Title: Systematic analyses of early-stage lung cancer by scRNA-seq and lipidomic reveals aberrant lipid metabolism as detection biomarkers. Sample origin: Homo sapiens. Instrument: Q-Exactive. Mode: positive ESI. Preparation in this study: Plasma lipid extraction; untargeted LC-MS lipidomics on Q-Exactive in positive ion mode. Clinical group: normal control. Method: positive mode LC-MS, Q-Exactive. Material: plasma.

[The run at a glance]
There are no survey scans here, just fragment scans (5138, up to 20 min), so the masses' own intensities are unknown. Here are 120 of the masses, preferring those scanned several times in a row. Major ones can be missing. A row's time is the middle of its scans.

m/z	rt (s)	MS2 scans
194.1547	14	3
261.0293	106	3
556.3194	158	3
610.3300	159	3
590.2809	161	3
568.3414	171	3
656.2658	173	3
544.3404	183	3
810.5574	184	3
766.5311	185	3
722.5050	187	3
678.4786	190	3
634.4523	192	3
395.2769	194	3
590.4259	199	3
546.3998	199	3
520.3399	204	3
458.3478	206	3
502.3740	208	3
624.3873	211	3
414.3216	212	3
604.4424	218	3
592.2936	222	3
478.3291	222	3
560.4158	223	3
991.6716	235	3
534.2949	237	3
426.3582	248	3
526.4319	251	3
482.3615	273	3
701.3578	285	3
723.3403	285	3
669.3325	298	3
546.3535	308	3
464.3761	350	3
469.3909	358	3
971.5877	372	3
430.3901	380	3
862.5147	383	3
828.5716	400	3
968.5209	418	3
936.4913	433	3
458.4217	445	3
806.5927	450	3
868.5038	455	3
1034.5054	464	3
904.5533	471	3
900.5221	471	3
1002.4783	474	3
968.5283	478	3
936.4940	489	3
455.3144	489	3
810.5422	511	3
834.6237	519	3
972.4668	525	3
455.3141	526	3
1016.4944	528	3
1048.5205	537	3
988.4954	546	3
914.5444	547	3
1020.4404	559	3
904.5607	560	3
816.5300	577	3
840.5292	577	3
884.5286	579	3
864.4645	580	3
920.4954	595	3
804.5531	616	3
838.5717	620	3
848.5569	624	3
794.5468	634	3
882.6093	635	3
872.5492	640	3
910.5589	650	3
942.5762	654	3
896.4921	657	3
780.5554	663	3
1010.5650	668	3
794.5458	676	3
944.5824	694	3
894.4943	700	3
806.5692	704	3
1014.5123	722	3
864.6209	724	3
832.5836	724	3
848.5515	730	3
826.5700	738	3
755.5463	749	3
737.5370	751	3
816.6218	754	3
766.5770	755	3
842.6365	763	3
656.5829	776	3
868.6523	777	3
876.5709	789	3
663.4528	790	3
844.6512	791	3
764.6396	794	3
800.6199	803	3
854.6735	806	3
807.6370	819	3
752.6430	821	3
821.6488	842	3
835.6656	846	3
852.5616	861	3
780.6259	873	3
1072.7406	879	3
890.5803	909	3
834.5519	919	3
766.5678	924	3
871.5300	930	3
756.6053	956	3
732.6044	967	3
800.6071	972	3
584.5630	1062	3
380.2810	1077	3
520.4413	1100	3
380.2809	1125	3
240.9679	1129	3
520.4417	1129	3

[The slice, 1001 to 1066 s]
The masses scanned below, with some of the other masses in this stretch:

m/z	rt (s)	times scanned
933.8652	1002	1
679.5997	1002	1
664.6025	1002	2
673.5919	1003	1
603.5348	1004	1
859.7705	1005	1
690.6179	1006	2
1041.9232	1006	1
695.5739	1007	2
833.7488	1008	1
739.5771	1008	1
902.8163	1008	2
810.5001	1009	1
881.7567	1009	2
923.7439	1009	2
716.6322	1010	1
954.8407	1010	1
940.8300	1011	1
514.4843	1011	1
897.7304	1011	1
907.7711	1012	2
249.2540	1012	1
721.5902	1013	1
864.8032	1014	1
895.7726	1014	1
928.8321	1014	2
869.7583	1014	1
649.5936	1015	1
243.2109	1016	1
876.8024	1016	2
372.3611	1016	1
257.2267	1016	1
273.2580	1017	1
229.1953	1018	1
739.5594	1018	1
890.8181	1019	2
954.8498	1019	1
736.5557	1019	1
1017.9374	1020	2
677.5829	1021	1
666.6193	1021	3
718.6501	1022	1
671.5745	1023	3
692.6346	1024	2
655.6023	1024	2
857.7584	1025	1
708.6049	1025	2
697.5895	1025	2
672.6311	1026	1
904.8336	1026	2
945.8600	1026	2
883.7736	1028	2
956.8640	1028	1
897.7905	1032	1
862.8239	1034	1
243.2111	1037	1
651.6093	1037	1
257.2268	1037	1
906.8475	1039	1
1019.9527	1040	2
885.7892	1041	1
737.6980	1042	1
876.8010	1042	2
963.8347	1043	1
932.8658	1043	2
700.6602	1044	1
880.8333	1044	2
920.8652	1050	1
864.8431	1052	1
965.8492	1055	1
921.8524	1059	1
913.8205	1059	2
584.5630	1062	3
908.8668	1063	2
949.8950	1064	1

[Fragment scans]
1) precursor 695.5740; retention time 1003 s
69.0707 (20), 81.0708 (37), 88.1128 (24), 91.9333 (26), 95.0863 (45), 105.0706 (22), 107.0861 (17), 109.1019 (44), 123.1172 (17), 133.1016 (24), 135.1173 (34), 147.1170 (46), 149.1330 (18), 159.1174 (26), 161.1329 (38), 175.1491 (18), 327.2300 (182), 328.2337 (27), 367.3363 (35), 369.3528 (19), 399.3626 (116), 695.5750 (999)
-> Tentatively the lipid CE 20:4 (C47H76O2, [M+Na]+).
Fragment ions: 69.0707 C5H9+; 81.0708 C6H9+; 95.0863 C7H11+; 105.0706 C8H9+; 107.0861 C8H11+; 109.1019 C8H13+; 123.1172 C9H15+; 133.1016 C10H13+; 135.1173 C10H15+; 147.1170 C11H15+; 149.1330 C11H17+; 159.1174 C12H15+; 161.1329 C12H17+; 175.1491 C13H19+; 327.2300 C20H32NaO2+; 695.5750 C47H76NaO2+ precursor

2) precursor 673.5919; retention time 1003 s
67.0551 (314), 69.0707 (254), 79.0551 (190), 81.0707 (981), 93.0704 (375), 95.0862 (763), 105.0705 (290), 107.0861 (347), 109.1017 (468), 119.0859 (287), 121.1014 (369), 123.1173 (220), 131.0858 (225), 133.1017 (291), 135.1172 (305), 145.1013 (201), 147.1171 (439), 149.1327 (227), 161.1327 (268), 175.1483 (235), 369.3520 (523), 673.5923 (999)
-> Elutes with scan 1, and the two masses fit one molecule, C47H76O2, as [M+Na]+ there and [M+H]+ here. Likely the lipid CE 20:4 (C47H76O2, [M+H]+).
Fragment ions: 67.0551 C5H7+; 69.0707 C5H9+; 79.0551 C6H7+; 81.0707 C6H9+; 93.0704 C7H9+; 95.0862 C7H11+; 105.0705 C8H9+; 107.0861 C8H11+; 109.1017 C8H13+; 119.0859 C9H11+; 121.1014 C9H13+; 123.1173 C9H15+; 131.0858 C10H11+; 133.1017 C10H13+; 135.1172 C10H15+; 145.1013 C11H13+; 147.1171 C11H15+; 149.1327 C11H17+; 161.1327 C12H17+; 175.1483 C13H19+; 369.3520 C27H45+; 673.5923 C47H77O2+ precursor

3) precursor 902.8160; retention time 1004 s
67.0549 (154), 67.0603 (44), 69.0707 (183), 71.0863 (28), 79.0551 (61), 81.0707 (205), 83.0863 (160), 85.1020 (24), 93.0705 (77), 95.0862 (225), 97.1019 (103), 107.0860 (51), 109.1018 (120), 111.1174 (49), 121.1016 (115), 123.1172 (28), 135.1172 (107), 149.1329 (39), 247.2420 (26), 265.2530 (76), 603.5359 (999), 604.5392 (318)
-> Level 3: TG 54:3 | C57H104O6 | [M+NH4]+. Sum composition; the individual chains are not resolved.
Fragment ions: 67.0549 C5H7+; 69.0707 C5H9+; 79.0551 C6H7+; 81.0707 C6H9+; 83.0863 C6H11+; 93.0705 C7H9+; 95.0862 C7H11+; 97.1019 C7H13+; 107.0860 C8H11+; 109.1018 C8H13+; 111.1174 C8H15+; 121.1016 C9H13+; 135.1172 C10H15+; 265.2530 C18H33O+; 603.5359 C39H71O4+

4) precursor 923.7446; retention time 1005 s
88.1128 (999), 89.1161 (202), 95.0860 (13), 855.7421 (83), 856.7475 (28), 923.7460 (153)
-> Appears at about the same time as scan 3, and together they fit one molecule, C57H104O6, as [M+NH4]+ there and [M+K]+ here. So this ion is probably C57H104KO6+.

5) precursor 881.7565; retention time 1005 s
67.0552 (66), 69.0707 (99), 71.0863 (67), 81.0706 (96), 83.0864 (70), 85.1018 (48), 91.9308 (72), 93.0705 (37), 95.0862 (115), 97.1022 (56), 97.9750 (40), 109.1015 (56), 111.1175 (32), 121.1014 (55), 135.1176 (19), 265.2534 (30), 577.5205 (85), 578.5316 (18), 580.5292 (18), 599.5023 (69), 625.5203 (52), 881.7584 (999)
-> C55H102NaO6+; most likely C55H102O6 as [M+Na]+. No structure assigned. Likely class: Glycerolipids.
Fragment ions: 67.0552 C5H7+; 69.0707 C5H9+; 71.0863 C5H11+; 81.0706 C6H9+; 83.0864 C6H11+; 85.1018 C6H13+; 93.0705 C7H9+; 95.0862 C7H11+; 97.1022 C7H13+; 109.1015 C8H13+; 111.1175 C8H15+; 121.1014 C9H13+; 135.1176 C10H15+; 625.5203 C39H70NaO4+; 881.7584 C55H102NaO6+ precursor

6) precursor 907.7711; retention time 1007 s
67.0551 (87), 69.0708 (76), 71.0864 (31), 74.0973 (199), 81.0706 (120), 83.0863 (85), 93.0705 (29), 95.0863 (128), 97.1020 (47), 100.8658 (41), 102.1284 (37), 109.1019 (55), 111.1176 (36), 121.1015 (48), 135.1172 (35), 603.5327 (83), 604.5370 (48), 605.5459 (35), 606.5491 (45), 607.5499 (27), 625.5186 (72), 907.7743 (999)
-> Appears at about the same time as scan 3, and the two masses fit one molecule, C57H104O6, as [M+NH4]+ there and [M+Na]+ here. The ion is then C57H104NaO6+.
Fragment ions: 67.0551 C5H7+; 69.0708 C5H9+; 71.0864 C5H11+; 81.0706 C6H9+; 83.0863 C6H11+; 93.0705 C7H9+; 95.0863 C7H11+; 97.1020 C7H13+; 109.1019 C8H13+; 111.1176 C8H15+; 121.1015 C9H13+; 135.1172 C10H15+; 603.5327 C37H72NaO4+; 907.7743 C57H104NaO6+ precursor

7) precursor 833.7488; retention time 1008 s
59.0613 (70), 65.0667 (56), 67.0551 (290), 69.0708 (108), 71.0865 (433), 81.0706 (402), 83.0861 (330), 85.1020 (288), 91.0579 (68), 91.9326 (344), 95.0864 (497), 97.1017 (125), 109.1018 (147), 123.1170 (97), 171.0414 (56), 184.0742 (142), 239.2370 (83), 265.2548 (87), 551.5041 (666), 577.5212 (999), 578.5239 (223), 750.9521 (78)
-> Low-mass fragments fit 109.1018 C8H13+, 97.1017 C7H13+, 95.0864 C7H11+, 85.1020 C6H13+, 83.0861 C6H11+, 81.0706 C6H9+, 71.0865 C5H11+, 69.0708 C5H9+, 67.0551 C5H7+, 59.0613 C2H7N2+.

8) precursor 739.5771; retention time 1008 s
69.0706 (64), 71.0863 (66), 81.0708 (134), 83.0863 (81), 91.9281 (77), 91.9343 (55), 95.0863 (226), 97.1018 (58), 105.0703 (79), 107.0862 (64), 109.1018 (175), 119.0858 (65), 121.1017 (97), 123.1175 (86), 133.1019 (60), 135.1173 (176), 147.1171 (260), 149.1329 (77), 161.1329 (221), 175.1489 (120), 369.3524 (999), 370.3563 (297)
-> Low-mass fragments fit 135.1173 C10H15+, 133.1019 C10H13+, 123.1175 C9H15+, 121.1017 C9H13+, 109.1018 C8H13+, 107.0862 C8H11+, 105.0703 C8H9+, 97.1018 C7H13+, 95.0863 C7H11+, 83.0863 C6H11+, 81.0708 C6H9+, 71.0863 C5H11+, 69.0706 C5H9+. Tentative formulas, best first: C42H80N2O6P+ 0.12.

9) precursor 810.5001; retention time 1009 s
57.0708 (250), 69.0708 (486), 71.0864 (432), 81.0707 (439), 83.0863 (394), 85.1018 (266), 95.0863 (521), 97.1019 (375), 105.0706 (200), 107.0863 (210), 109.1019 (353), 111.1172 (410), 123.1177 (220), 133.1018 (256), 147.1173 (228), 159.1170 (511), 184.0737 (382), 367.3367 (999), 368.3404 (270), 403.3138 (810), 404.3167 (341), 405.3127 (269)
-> Low-mass fragments fit 147.1173 C11H15+, 133.1018 C10H13+, 123.1177 C9H15+, 111.1172 C8H15+, 109.1019 C8H13+, 107.0863 C8H11+, 105.0706 C8H9+, 97.1019 C7H13+, 95.0863 C7H11+, 85.1018 C6H13+, 83.0863 C6H11+, 81.0707 C6H9+, 71.0864 C5H11+, 69.0708 C5H9+, 57.0708 C4H9+.

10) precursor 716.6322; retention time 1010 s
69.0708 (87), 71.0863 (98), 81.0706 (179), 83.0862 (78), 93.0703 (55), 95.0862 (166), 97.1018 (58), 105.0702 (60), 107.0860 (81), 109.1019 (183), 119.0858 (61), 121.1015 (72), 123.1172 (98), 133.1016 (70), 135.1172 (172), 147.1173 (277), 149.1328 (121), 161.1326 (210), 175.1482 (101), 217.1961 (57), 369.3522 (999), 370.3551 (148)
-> cholesteryl ester; CE 22:5; C49H78O2; [M+NH4]+. The chain is known only by its carbons and double bonds.
Fragment ions: 69.0708 C5H9+; 71.0863 C5H11+; 81.0706 C6H9+; 83.0862 C6H11+; 93.0703 C7H9+; 95.0862 C7H11+; 97.1018 C7H13+; 105.0702 C8H9+; 107.0860 C8H11+; 109.1019 C8H13+; 119.0858 C9H11+; 121.1015 C9H13+; 123.1172 C9H15+; 133.1016 C10H13+; 135.1172 C10H15+; 147.1173 C11H15+; 149.1328 C11H17+; 161.1326 C12H17+; 175.1482 C13H19+; 217.1961 C16H25+; 369.3522 C27H45+

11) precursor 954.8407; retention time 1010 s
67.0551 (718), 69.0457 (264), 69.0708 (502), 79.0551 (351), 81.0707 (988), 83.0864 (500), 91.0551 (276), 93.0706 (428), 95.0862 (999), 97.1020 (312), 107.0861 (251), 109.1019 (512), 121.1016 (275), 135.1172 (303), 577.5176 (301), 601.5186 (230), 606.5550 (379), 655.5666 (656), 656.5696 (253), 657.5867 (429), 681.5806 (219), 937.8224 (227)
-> Tentative composition C61H112NO6+.
Fragment ions: 67.0551 C5H7+; 69.0708 C5H9+; 79.0551 C6H7+; 81.0707 C6H9+; 83.0864 C6H11+; 91.0551 C7H7+; 93.0706 C7H9+; 95.0862 C7H11+; 97.1020 C7H13+; 107.0861 C8H11+; 109.1019 C8H13+; 121.1016 C9H13+; 135.1172 C10H15+; 601.5186 C39H69O4+; 655.5666 C43H75O4+; 657.5867 C43H77O4+; 681.5806 C45H77O4+; 937.8224 C61H109O6+ (NH3 lost)

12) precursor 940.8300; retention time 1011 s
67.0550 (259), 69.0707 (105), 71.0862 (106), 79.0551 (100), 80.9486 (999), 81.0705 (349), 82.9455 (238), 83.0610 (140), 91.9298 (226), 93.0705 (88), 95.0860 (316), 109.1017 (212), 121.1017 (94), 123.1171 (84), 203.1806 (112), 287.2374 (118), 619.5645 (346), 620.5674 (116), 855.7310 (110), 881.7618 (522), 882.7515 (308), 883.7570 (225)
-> Tentative composition C60H110NO6+.

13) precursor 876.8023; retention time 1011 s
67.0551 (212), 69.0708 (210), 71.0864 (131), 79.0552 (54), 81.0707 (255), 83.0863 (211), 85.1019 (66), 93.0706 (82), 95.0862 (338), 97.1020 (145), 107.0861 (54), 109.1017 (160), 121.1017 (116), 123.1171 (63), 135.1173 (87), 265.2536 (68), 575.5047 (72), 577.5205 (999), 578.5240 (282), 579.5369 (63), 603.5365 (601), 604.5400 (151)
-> Level 3: TG 52:2 | C55H102O6 | [M+NH4]+.
Fragment ions: 67.0551 C5H7+; 69.0708 C5H9+; 71.0864 C5H11+; 79.0552 C6H7+; 81.0707 C6H9+; 83.0863 C6H11+; 85.1019 C6H13+; 93.0706 C7H9+; 95.0862 C7H11+; 97.1020 C7H13+; 107.0861 C8H11+; 109.1017 C8H13+; 121.1017 C9H13+; 123.1171 C9H15+; 135.1173 C10H15+; 265.2536 C18H33O+; 575.5047 C37H67O4+; 577.5205 C37H69O4+; 579.5369 C37H71O4+; 603.5365 C39H71O4+

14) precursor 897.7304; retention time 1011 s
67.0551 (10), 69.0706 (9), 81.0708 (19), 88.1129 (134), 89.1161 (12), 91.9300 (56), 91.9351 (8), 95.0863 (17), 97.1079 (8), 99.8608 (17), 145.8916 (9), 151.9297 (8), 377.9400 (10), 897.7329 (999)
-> Elutes with scan 13, and together they fit one molecule, C55H102O6, as [M+NH4]+ there and [M+K]+ here. So this ion is probably C55H102KO6+.

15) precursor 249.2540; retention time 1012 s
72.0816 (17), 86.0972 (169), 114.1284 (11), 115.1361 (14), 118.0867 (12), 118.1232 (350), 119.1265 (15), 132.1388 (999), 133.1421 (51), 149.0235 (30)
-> Low-mass fragments fit 132.1388 C7H18NO+, 118.1232 C6H16NO+.

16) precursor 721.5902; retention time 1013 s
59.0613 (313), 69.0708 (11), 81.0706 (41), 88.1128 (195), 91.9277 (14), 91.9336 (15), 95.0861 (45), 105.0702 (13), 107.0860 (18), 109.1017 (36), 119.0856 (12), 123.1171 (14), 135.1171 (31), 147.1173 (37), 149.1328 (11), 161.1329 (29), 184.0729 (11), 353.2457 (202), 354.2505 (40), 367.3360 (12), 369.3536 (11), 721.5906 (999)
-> Elutes with scan 10, and the two masses fit one molecule, C49H78O2, as [M+NH4]+ there and [M+Na]+ here. That would make the ion C49H78NaO2+.

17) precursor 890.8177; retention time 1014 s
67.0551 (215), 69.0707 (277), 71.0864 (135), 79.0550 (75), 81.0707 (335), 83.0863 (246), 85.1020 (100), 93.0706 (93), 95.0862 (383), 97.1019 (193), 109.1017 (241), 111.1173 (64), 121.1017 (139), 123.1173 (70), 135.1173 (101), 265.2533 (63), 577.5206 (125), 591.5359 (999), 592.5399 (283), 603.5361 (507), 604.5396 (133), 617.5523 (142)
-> Level 3: TG 53:2 | C56H104O6 | [M+NH4]+.
Fragment ions: 67.0551 C5H7+; 69.0707 C5H9+; 71.0864 C5H11+; 79.0550 C6H7+; 81.0707 C6H9+; 83.0863 C6H11+; 85.1020 C6H13+; 93.0706 C7H9+; 95.0862 C7H11+; 97.1019 C7H13+; 109.1017 C8H13+; 111.1173 C8H15+; 121.1017 C9H13+; 123.1173 C9H15+; 135.1173 C10H15+; 265.2533 C18H33O+; 577.5206 C37H69O4+; 591.5359 C38H71O4+; 603.5361 C39H71O4+; 617.5523 C40H73O4+

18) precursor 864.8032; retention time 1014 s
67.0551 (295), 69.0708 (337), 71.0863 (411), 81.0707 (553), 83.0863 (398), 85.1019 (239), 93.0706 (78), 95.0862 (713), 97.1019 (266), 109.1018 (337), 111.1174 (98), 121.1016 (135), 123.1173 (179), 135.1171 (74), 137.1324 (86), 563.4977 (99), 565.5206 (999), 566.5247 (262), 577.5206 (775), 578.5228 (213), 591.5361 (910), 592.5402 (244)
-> triacylglycerol; TG 51:1; C54H102O6; [M+NH4]+. Only the total of carbons and double bonds is known.
Fragment ions: 67.0551 C5H7+; 69.0708 C5H9+; 71.0863 C5H11+; 81.0707 C6H9+; 83.0863 C6H11+; 85.1019 C6H13+; 93.0706 C7H9+; 95.0862 C7H11+; 97.1019 C7H13+; 109.1018 C8H13+; 111.1174 C8H15+; 121.1016 C9H13+; 123.1173 C9H15+; 135.1171 C10H15+; 137.1324 C10H17+; 565.5206 C36H69O4+; 577.5206 C37H69O4+; 591.5361 C38H71O4+

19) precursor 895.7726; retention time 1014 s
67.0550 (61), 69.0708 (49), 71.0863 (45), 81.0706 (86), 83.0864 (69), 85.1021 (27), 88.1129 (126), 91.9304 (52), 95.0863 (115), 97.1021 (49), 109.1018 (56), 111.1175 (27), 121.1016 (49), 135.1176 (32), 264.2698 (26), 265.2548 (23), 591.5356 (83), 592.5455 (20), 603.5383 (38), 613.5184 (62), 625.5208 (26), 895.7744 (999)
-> Appears at about the same time as scan 17, and together they fit one molecule, C56H104O6, as [M+NH4]+ there and [M+Na]+ here. That would make the ion C56H104NaO6+.
Fragment ions: 67.0550 C5H7+; 69.0708 C5H9+; 71.0863 C5H11+; 81.0706 C6H9+; 83.0864 C6H11+; 85.1021 C6H13+; 95.0863 C7H11+; 97.1021 C7H13+; 109.1018 C8H13+; 111.1175 C8H15+; 121.1016 C9H13+; 135.1176 C10H15+; 265.2548 C18H33O+; 625.5208 C39H70NaO4+; 895.7744 C56H104NaO6+ precursor

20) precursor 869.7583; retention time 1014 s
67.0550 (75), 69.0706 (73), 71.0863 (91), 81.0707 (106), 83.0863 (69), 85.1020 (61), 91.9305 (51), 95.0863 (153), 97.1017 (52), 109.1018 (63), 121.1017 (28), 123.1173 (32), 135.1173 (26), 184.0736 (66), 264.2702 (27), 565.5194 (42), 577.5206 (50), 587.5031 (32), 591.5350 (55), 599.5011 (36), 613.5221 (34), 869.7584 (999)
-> Appears at about the same time as scan 18, and together they fit one molecule, C54H102O6, as [M+NH4]+ there and [M+Na]+ here. Without that clue: Low-mass fragments fit 135.1173 C10H15+, 123.1173 C9H15+, 121.1017 C9H13+, 109.1018 C8H13+, 97.1017 C7H13+, 95.0863 C7H11+, 85.1020 C6H13+, 83.0863 C6H11+, 81.0707 C6H9+, 71.0863 C5H11+, 69.0706 C5H9+, 67.0550 C5H7+.

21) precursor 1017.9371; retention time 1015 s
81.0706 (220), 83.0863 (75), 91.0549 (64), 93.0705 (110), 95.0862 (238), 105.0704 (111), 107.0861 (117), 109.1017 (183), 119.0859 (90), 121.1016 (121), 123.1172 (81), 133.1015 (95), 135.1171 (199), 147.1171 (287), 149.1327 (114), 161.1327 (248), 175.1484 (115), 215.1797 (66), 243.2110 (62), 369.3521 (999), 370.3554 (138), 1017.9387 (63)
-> Low-mass fragments fit 123.1172 C9H15+, 121.1016 C9H13+, 119.0859 C9H11+, 109.1017 C8H13+, 107.0861 C8H11+, 105.0704 C8H9+, 95.0862 C7H11+, 93.0705 C7H9+, 91.0549 C7H7+, 83.0863 C6H11+, 81.0706 C6H9+.

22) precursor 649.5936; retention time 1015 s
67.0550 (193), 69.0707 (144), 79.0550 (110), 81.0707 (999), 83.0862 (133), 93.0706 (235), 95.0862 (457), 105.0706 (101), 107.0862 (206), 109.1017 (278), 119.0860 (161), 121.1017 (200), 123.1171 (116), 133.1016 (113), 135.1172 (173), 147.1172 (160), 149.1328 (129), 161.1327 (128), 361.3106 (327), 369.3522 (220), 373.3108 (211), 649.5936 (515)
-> Tentatively the lipid CE 18:2 (C45H76O2, [M+H]+).
Fragment ions: 67.0550 C5H7+; 69.0707 C5H9+; 79.0550 C6H7+; 81.0707 C6H9+; 83.0862 C6H11+; 93.0706 C7H9+; 95.0862 C7H11+; 105.0706 C8H9+; 107.0862 C8H11+; 109.1017 C8H13+; 119.0860 C9H11+; 121.1017 C9H13+; 123.1171 C9H15+; 133.1016 C10H13+; 135.1172 C10H15+; 147.1172 C11H15+; 149.1328 C11H17+; 161.1327 C12H17+; 361.3106 C24H41O2+; 369.3522 C27H45+; 373.3108 C25H41O2+; 649.5936 C45H77O2+ precursor

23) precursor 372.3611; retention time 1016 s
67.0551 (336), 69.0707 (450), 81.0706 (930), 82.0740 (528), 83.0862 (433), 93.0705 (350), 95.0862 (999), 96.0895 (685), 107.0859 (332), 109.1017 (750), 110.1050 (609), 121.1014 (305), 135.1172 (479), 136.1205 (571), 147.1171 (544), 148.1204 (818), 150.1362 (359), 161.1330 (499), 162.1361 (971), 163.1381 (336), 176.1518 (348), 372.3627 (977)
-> Low-mass fragments fit 109.1017 C8H13+, 107.0859 C8H11+, 95.0862 C7H11+, 93.0705 C7H9+, 83.0862 C6H11+, 81.0706 C6H9+, 69.0707 C5H9+, 67.0551 C5H7+.

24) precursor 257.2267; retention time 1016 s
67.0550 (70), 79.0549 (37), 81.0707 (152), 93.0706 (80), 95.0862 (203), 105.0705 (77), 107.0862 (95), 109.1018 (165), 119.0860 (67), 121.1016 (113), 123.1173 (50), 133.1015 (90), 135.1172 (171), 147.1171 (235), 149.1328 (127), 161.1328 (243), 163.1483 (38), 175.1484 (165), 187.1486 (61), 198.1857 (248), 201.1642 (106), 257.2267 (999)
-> Composition C19H29+; not identified further. Likely class: Steroids and steroid derivatives.
Possible structures (probability): 17% Androstane-3,17-diol, CC12CCC3C(CCC4CC(O)CCC43C)C1CCC2O as [M+H-2H2O]+; 9% CC12CCCC1C1CC=C3CC(O)CCC3(C)C1CC2 as [M+H-H2O]+; 9% CC12CCCC=C1CCC1C2CCC2(C)C(O)CCC12 as [M+H-H2O]+; 65% something else
Fragment ions: 67.0550 C5H7+ (C14H22 lost); 79.0549 C6H7+ (C13H22 lost); 81.0707 C6H9+ (C13H20 lost); 93.0706 C7H9+ (C12H20 lost); 95.0862 C7H11+ (C12H18 lost); 105.0705 C8H9+ (C11H20 lost); 107.0862 C8H11+ (C11H18 lost); 109.1018 C8H13+ (C11H16 lost); 119.0860 C9H11+ (C10H18 lost); 121.1016 C9H13+ (C10H16 lost); 123.1173 C9H15+ (C10H14 lost); 133.1015 C10H13+ (C9H16 lost); 135.1172 C10H15+ (C9H14 lost); 147.1171 C11H15+ (C8H14 lost); 149.1328 C11H17+ (C8H12 lost); 161.1328 C12H17+ (C7H12 lost); 163.1483 C12H19+ (C7H10 lost); 175.1484 C13H19+ (C6H10 lost); 187.1486 C14H19+ (C5H10 lost); 201.1642 C15H21+ (C4H8 lost); 257.2267 C19H29+ precursor

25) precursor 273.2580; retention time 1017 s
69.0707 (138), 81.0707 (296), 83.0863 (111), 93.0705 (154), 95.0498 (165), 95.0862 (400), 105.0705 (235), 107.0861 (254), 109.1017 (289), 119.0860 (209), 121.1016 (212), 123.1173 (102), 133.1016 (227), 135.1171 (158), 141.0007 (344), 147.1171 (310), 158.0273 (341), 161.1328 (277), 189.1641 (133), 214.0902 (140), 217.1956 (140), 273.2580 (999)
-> Tentative composition C20H33+.
Fragment ions: 69.0707 C5H9+; 81.0707 C6H9+ (C14H24 lost); 83.0863 C6H11+ (C14H22 lost); 93.0705 C7H9+ (C13H24 lost); 95.0862 C7H11+ (C13H22 lost); 105.0705 C8H9+ (C12H24 lost); 107.0861 C8H11+ (C12H22 lost); 109.1017 C8H13+ (C12H20 lost); 119.0860 C9H11+ (C11H22 lost); 121.1016 C9H13+ (C11H20 lost); 123.1173 C9H15+ (C11H18 lost); 133.1016 C10H13+ (C10H20 lost); 135.1171 C10H15+ (C10H18 lost); 147.1171 C11H15+ (C9H18 lost); 161.1328 C12H17+ (C8H16 lost); 189.1641 C14H21+ (C6H12 lost); 217.1956 C16H25+ (C4H8 lost); 273.2580 C20H33+ precursor

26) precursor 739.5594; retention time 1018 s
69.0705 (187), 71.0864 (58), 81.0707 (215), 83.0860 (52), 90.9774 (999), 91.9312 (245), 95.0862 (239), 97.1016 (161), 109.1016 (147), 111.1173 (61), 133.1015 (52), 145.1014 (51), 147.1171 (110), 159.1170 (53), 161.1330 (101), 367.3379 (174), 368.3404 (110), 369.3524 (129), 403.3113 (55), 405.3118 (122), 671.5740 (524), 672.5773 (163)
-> Low-mass fragments fit 133.1015 C10H13+, 111.1173 C8H15+, 109.1016 C8H13+, 97.1016 C7H13+, 95.0862 C7H11+, 83.0860 C6H11+, 81.0707 C6H9+, 71.0864 C5H11+, 69.0705 C5H9+.

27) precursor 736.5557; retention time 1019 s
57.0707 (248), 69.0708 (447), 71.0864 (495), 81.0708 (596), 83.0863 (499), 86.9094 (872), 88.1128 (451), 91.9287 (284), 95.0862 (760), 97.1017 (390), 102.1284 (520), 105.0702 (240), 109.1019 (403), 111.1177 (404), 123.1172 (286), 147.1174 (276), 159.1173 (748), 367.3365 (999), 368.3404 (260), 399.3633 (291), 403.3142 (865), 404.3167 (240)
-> Low-mass fragments fit 147.1174 C11H15+, 123.1172 C9H15+, 111.1177 C8H15+, 109.1019 C8H13+, 105.0702 C8H9+, 102.1284 C6H16N+, 97.1017 C7H13+, 95.0862 C7H11+, 88.1128 C5H14N+, 83.0863 C6H11+, 81.0708 C6H9+, 71.0864 C5H11+, 69.0708 C5H9+, 57.0707 C4H9+.

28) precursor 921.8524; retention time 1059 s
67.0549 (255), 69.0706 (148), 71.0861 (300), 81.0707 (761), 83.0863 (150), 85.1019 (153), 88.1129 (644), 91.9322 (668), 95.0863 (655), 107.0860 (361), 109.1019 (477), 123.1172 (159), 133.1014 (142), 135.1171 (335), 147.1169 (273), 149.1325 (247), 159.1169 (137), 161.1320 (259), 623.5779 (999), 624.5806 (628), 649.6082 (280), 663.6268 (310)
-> Low-mass fragments fit 123.1172 C9H15+, 109.1019 C8H13+, 107.0860 C8H11+, 95.0863 C7H11+, 88.1129 C5H14N+, 85.1019 C6H13+, 83.0863 C6H11+, 81.0707 C6H9+, 71.0861 C5H11+, 69.0706 C5H9+, 67.0549 C5H7+.

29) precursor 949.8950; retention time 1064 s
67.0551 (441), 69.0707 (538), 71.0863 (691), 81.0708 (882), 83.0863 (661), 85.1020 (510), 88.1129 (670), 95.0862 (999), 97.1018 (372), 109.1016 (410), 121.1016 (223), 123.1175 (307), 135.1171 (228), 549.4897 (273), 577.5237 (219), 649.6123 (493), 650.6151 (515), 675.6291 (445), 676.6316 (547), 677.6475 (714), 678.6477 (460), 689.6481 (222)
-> Composition C60H118NO6+; not identified further. Likely class: Glycerolipids. What was isolated is the M+1 isotope of that ion.

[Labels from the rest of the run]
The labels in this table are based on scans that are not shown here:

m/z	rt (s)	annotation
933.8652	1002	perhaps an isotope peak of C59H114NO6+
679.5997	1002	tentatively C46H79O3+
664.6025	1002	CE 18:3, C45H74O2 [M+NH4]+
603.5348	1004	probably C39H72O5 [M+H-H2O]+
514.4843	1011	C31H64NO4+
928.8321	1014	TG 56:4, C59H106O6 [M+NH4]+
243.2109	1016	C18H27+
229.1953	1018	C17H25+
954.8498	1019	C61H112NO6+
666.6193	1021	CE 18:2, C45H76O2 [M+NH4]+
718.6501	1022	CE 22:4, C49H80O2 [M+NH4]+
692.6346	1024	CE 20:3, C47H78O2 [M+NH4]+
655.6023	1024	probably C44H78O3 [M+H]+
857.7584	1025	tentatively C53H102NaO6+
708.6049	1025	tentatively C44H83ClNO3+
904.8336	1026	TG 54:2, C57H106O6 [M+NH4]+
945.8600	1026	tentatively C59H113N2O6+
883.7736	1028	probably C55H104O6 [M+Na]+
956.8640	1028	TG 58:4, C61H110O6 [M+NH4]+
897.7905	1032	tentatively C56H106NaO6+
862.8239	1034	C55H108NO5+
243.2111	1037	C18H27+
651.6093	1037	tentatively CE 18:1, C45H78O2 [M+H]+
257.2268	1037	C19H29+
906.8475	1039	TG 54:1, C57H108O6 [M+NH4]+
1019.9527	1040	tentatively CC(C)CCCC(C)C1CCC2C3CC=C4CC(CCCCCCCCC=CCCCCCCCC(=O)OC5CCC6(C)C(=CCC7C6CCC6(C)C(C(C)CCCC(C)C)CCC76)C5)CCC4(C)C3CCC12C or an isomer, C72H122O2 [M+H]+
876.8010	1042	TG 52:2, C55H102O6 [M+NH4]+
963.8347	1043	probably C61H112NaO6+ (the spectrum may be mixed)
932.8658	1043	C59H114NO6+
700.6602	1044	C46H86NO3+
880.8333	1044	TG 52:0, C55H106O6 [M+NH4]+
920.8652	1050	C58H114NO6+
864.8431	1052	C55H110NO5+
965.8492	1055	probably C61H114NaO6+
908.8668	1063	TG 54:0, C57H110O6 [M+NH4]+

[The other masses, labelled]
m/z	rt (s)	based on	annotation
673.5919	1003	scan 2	likely CE 20:4, C47H76O2 [M+H]+
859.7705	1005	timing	probably [M+H]+ of the molecule that gives 881.7567 (C55H102O6)
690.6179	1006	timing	probably [M+NH4]+ of the molecule that gives 673.5919 (likely CE 20:4)
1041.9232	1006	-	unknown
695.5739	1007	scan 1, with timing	probably [M+Na]+ of the molecule that gives 673.5919 (likely CE 20:4)
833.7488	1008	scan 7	unknown
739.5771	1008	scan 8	unknown
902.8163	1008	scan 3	TG 54:3, C57H104O6 [M+NH4]+
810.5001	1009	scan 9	unknown
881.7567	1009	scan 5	probably C55H102O6 [M+Na]+
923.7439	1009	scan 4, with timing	probably [M+K]+ of the molecule that gives 902.8163 (TG 54:3)
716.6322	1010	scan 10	CE 22:5, C49H78O2 [M+NH4]+
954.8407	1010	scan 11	tentatively C61H112NO6+
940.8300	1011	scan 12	tentatively C60H110NO6+
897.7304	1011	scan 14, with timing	probably [M+K]+ of the molecule that gives 876.8024 (TG 52:2)
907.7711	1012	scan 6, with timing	probably [M+Na]+ of the molecule that gives 902.8163 (TG 54:3)
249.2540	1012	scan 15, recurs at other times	unknown (perhaps background, or a peak's tail)
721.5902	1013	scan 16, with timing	probably [M+Na]+ of the molecule that gives 716.6322 (CE 22:5)
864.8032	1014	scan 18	TG 51:1, C54H102O6 [M+NH4]+
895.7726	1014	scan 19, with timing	probably [M+Na]+ of the molecule that gives 890.8181 (TG 53:2)
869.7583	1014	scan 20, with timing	probably [M+Na]+ of the molecule that gives 864.8032 (TG 51:1)
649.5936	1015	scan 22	tentatively CE 18:2, C45H76O2 [M+H]+
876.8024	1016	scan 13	TG 52:2, C55H102O6 [M+NH4]+
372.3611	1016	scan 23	unknown
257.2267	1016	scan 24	C19H29+
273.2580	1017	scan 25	tentatively C20H33+
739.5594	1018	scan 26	unknown
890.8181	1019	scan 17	TG 53:2, C56H104O6 [M+NH4]+
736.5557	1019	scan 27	unknown
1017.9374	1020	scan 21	unknown
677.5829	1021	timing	probably [M+Na]+ of the molecule that gives 655.6023 (C44H78O3)
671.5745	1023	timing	probably [M+Na]+ of the molecule that gives 666.6193 (CE 18:2)
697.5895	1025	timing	probably [M+Na]+ of the molecule that gives 692.6346 (CE 20:3)
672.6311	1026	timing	probably [M+NH4]+ of the molecule that gives 655.6023 (C44H78O3)
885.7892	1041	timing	probably [M+Na]+ of the molecule that gives 880.8333 (TG 52:0)
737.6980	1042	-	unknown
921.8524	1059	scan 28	unknown
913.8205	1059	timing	probably [M+Na]+ of the molecule that gives 908.8668 (TG 54:0)
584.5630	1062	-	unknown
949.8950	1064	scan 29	perhaps an isotope peak of C60H118NO6+

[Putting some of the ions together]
- At 1003 s, 3 masses probably come from one molecule, likely CE 20:4 (C47H76O2): 673.5919 [M+H]+, 695.5739 [M+Na]+ and 690.6179 [M+NH4]+.
- At 1008 s, 3 masses probably come from one molecule, TG 54:3 (C57H104O6): 902.8163 [M+NH4]+, 907.7711 [M+Na]+ and 923.7439 [M+K]+.
- At 1009 s, 2 masses probably come from one molecule, C55H102O6: 881.7567 [M+Na]+ and 859.7705 [M+H]+.
- At 1010 s, 2 masses probably come from one molecule, CE 22:5 (C49H78O2): 716.6322 [M+NH4]+ and 721.5902 [M+Na]+.
- At 1014 s, 2 masses probably come from one molecule, TG 51:1 (C54H102O6): 864.8032 [M+NH4]+ and 869.7583 [M+Na]+.
- At 1016 s, 2 masses probably come from one molecule, TG 52:2 (C55H102O6): 876.8024 [M+NH4]+ and 897.7304 [M+K]+.
- At 1019 s, 2 masses probably come from one molecule, TG 53:2 (C56H104O6): 890.8181 [M+NH4]+ and 895.7726 [M+Na]+.
- At 1021 s, 2 masses probably come from one molecule, CE 18:2 (C45H76O2): 666.6193 [M+NH4]+ and 671.5745 [M+Na]+.
- At 1024 s, 2 masses probably come from one molecule, CE 20:3 (C47H78O2): 692.6346 [M+NH4]+ and 697.5895 [M+Na]+.
- At 1024 s, 3 masses probably come from one molecule, C44H78O3: 655.6023 [M+H]+, 677.5829 [M+Na]+ and 672.6311 [M+NH4]+.
- At 1044 s, 2 masses probably come from one molecule, TG 52:0 (C55H106O6): 880.8333 [M+NH4]+ and 885.7892 [M+Na]+.
- At 1063 s, 2 masses probably come from one molecule, TG 54:0 (C57H110O6): 908.8668 [M+NH4]+ and 913.8205 [M+Na]+.